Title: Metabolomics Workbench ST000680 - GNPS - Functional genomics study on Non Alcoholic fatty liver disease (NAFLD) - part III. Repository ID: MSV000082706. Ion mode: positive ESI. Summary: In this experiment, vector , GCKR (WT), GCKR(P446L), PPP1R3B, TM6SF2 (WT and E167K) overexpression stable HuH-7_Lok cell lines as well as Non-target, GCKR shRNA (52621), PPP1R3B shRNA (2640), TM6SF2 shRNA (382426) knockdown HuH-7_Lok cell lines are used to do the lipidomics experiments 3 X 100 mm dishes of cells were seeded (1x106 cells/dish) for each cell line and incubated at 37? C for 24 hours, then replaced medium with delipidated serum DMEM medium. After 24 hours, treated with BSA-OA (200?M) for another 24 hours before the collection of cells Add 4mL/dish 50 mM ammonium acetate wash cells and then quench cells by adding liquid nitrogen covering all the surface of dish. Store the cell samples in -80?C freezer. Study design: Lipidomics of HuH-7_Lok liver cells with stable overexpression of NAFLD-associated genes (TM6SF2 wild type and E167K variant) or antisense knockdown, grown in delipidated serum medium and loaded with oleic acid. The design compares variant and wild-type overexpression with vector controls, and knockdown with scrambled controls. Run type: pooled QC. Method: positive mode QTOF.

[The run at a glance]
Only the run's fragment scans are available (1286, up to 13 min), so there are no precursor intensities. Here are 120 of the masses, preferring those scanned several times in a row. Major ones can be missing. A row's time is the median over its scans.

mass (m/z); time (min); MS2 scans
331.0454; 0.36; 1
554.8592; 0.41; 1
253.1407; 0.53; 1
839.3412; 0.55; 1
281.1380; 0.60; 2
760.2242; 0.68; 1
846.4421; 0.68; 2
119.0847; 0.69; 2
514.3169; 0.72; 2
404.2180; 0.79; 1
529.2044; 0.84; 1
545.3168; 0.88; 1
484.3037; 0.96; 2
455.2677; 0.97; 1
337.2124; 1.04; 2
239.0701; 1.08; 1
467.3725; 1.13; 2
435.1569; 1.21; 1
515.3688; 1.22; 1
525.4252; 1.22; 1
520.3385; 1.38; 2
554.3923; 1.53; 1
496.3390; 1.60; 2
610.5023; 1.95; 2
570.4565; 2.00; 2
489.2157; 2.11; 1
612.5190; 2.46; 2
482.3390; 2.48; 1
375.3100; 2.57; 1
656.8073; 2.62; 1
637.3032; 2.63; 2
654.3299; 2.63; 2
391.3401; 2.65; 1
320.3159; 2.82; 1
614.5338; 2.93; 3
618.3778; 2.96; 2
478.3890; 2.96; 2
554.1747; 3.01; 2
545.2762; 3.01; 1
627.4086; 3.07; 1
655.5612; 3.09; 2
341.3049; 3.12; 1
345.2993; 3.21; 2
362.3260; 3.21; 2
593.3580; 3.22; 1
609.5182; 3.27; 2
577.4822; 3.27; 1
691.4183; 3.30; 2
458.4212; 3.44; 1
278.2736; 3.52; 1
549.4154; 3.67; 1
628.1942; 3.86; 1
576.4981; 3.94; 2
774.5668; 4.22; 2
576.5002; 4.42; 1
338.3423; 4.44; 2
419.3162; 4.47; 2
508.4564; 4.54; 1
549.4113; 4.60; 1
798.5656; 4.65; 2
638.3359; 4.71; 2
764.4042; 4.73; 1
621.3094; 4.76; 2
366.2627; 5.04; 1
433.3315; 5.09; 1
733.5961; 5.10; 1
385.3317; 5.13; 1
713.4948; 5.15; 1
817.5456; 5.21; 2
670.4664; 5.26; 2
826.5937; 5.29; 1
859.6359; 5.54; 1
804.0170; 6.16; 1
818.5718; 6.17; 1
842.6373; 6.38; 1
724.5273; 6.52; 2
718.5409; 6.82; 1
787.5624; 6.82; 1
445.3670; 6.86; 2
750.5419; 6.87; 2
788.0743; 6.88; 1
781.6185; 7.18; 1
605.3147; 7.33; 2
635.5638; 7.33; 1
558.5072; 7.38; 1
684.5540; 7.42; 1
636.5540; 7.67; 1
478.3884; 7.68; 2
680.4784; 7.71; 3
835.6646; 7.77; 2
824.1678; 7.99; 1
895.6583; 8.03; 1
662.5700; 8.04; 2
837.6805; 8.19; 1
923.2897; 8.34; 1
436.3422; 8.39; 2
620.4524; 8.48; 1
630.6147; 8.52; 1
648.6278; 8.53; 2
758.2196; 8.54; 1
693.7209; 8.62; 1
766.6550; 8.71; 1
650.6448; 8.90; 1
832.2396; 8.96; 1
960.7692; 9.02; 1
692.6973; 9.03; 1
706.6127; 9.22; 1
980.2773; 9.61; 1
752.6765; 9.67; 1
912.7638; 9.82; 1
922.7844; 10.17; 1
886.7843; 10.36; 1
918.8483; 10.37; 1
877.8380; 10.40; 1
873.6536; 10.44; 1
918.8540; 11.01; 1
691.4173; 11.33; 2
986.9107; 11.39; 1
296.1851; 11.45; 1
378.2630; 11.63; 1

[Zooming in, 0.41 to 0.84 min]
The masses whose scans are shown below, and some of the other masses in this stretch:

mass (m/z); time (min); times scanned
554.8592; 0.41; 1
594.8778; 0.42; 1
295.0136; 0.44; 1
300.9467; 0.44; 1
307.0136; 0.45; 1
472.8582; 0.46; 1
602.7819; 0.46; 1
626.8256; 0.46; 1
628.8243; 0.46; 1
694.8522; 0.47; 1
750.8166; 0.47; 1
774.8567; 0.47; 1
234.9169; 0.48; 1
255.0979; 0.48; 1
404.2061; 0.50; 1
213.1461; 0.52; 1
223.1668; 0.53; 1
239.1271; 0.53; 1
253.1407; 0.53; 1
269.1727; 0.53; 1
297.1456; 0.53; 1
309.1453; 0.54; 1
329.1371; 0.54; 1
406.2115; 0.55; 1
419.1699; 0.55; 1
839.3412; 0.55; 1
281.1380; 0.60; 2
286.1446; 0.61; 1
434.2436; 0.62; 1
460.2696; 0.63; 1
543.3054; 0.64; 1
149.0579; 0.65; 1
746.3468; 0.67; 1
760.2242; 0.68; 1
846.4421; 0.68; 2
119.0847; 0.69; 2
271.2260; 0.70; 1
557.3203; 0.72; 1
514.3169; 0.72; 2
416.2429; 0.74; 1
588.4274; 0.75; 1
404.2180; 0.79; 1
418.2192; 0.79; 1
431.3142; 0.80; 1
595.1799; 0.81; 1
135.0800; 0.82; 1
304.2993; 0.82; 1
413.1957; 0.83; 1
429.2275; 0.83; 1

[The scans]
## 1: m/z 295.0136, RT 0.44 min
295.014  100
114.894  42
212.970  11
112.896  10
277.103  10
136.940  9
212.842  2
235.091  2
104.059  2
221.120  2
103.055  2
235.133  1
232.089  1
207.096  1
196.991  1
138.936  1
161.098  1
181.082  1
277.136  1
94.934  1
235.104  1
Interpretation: Likely inorganic or metal-containing ion.

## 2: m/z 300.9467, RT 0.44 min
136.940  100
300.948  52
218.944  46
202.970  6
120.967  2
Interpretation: Likely inorganic or metal-containing ion.

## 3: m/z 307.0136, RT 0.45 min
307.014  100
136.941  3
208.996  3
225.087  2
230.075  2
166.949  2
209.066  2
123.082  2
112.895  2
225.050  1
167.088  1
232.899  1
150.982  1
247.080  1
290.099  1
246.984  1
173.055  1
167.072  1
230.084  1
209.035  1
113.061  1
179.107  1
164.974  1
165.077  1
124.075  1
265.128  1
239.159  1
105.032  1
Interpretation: Low-mass fragments fit 113.061 C6H9O2+.

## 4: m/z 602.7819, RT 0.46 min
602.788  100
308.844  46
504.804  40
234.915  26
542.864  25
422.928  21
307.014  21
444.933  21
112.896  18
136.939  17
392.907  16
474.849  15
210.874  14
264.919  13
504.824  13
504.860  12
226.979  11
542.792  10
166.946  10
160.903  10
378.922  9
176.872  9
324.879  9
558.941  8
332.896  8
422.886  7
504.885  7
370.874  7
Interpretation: Likely inorganic or metal-containing ion.

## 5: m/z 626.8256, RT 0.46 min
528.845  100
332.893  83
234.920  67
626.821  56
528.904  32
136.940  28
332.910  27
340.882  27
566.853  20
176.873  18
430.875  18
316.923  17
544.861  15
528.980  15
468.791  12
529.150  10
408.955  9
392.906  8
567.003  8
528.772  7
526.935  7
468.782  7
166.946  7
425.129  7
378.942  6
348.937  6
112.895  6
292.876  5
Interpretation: Likely inorganic or metal-containing ion.

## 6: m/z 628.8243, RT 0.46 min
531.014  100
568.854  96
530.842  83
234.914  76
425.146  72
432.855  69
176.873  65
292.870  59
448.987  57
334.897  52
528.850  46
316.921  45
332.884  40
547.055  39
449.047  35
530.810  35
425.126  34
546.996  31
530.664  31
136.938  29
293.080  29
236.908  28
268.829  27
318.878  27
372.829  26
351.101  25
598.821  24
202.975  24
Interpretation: Likely inorganic or metal-containing ion.

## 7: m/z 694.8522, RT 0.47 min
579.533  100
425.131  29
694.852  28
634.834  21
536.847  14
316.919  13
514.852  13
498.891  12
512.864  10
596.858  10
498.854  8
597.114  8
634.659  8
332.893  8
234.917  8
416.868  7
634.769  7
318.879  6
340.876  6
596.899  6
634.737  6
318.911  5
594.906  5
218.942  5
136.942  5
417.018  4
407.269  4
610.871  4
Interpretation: Likely inorganic or metal-containing ion.

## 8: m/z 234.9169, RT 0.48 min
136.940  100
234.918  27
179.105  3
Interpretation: Likely salt cluster ion: C2H6O6PK2+. A better scan would help confirm this.

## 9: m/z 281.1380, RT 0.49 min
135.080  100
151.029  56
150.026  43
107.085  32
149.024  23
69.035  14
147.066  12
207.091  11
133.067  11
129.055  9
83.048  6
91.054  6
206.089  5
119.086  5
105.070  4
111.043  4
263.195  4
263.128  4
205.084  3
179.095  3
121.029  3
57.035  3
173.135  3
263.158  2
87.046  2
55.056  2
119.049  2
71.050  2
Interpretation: Losses from the precursor: C6H10O4 to 135.080. Low-mass fragments fit 129.055 C6H9O3+, 107.085 C8H11+, 91.054 C7H7+.

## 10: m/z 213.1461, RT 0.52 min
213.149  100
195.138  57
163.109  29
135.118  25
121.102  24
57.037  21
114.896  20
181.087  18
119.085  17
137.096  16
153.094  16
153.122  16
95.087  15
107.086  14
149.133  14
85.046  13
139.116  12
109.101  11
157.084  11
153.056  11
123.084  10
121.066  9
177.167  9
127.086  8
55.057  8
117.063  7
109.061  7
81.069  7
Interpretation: Losses from the precursor: C4H8 to 157.084. Low-mass fragments fit 137.096 C9H13O+.

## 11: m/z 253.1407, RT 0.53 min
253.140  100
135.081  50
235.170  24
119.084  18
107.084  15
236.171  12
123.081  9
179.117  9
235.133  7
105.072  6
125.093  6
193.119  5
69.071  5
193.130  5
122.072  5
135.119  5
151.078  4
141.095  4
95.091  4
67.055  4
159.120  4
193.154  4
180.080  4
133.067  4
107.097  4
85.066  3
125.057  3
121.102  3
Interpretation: Tentative composition C12H22NaO4+.
Chance of each structure for C12H22O4 [M+Na]+:
- 34% Diethyl suberate, CCOC(=O)CCCCCCC(=O)OCC
- 66% other
Peak formulas, by exact mass:
- m/z 253.140 C12H22NaO4+ (precursor)
- m/z 193.119 C10H18NaO2+
- m/z 135.081 C9H11O+
- m/z 125.093 C6H14NaO+
- m/z 125.057 C5H10NaO2+
- m/z 123.081 C8H11O+
- m/z 67.055 C5H7+

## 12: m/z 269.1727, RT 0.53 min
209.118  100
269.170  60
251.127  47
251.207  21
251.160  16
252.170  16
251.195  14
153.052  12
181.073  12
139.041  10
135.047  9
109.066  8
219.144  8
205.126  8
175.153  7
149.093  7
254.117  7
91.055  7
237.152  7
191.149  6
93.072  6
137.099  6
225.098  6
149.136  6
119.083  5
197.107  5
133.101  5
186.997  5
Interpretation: Unassigned.

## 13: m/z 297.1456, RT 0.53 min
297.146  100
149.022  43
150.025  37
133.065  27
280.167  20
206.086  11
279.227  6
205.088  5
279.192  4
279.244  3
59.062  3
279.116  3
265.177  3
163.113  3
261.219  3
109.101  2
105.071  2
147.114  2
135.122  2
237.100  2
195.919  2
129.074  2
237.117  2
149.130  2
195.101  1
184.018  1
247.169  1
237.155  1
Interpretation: Tentative composition C14H21N2O5+. The call may need more than this one scan.

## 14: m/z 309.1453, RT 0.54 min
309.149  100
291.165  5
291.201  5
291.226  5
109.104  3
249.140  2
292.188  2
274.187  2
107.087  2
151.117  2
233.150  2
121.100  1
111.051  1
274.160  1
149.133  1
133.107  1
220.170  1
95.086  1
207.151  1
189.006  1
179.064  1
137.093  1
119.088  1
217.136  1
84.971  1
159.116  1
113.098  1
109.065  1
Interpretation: Low-mass fragments fit 149.133 C11H17+, 109.065 C7H9O+, 95.086 C7H11+.

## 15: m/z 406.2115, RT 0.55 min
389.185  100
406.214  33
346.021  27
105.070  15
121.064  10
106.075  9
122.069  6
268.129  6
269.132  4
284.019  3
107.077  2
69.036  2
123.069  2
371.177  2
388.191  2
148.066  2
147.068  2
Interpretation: Formula candidates: C24H28N3O3+, score 0.89. The first would be C24H27N3O3 as [M+H]+. If C24H28N3O3+: fragments: 389.185 C24H25N2O3+, 269.132 C21H17+, 121.064 C8H9O+, 105.070 C8H9+. Losses from the precursor: NH3 to 389.185.

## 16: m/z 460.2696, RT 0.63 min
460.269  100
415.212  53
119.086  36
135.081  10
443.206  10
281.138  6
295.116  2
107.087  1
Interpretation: Tentative composition C26H38NO6+.
Peak formulas, by exact mass:
- m/z 460.269 C26H38NO6+ (precursor)
- m/z 415.212 C24H31O6+
- m/z 281.138 C15H21O5+
- m/z 135.081 C9H11O+
- m/z 119.086 C9H11+

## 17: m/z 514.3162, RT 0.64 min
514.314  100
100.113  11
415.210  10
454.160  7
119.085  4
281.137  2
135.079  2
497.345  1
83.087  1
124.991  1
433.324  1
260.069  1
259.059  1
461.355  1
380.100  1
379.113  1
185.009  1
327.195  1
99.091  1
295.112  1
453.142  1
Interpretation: Low-mass fragments fit 119.085 C9H11+, 99.091 C5H11N2+.

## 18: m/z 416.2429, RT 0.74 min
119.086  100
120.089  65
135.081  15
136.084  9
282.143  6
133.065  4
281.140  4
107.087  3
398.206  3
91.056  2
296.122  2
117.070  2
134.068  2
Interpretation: Low-mass fragments fit 135.081 C9H11O+, 119.086 C9H11+.

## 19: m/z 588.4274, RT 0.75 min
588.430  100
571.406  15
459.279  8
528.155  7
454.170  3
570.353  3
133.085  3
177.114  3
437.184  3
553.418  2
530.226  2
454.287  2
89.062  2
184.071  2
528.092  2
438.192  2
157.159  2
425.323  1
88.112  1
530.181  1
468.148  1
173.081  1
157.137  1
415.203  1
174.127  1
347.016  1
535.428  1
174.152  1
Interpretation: Low-mass fragments fit 157.159 C10H21O+, 88.112 C5H14N+.

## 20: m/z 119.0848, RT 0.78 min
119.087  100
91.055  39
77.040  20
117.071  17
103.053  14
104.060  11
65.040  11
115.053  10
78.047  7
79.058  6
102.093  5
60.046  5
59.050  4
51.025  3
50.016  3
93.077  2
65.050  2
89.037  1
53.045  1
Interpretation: Tentative composition C9H11+. Possibly formed in the source.

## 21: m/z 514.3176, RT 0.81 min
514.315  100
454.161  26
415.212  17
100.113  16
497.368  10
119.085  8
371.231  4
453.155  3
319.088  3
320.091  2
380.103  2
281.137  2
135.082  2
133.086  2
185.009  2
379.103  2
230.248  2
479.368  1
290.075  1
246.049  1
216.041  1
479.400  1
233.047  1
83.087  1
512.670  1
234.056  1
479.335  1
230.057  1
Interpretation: Low-mass fragments fit 133.086 C6H13O3+, 119.085 C9H11+, 100.113 C6H14N+.

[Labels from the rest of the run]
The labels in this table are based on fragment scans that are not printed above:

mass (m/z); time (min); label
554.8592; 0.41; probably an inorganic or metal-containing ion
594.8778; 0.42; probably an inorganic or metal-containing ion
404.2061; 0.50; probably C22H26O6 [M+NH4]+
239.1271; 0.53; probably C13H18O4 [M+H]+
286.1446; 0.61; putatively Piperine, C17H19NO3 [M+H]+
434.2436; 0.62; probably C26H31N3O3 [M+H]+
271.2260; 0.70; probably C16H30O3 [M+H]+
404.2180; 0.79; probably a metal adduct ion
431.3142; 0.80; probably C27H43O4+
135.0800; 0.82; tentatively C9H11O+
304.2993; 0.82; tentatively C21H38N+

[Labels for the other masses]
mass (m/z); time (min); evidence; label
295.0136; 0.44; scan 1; probably an inorganic or metal-containing ion
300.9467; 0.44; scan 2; probably an inorganic or metal-containing ion
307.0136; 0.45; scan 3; unassigned
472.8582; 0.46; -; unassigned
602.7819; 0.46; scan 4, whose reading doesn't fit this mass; unassigned
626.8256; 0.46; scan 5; probably an inorganic or metal-containing ion
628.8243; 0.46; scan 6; probably an inorganic or metal-containing ion
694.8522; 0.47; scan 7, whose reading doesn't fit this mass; unassigned
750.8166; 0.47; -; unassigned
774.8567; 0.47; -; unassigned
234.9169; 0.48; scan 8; probably a salt cluster ion
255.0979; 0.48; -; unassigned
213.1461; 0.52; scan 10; unassigned
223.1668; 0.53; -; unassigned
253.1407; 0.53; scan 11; tentatively C12H22NaO4+
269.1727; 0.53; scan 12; unassigned
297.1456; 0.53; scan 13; tentatively C14H21N2O5+
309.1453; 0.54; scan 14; unassigned
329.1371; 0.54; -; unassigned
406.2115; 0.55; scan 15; unassigned
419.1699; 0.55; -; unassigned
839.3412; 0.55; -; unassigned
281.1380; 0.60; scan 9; unassigned
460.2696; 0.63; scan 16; tentatively C26H38NO6+
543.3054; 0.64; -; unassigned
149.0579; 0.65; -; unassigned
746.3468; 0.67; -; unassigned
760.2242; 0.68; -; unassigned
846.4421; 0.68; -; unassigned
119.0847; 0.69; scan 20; tentatively C9H11+
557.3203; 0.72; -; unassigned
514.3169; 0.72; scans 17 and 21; unassigned
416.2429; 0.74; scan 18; unassigned
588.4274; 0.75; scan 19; unassigned
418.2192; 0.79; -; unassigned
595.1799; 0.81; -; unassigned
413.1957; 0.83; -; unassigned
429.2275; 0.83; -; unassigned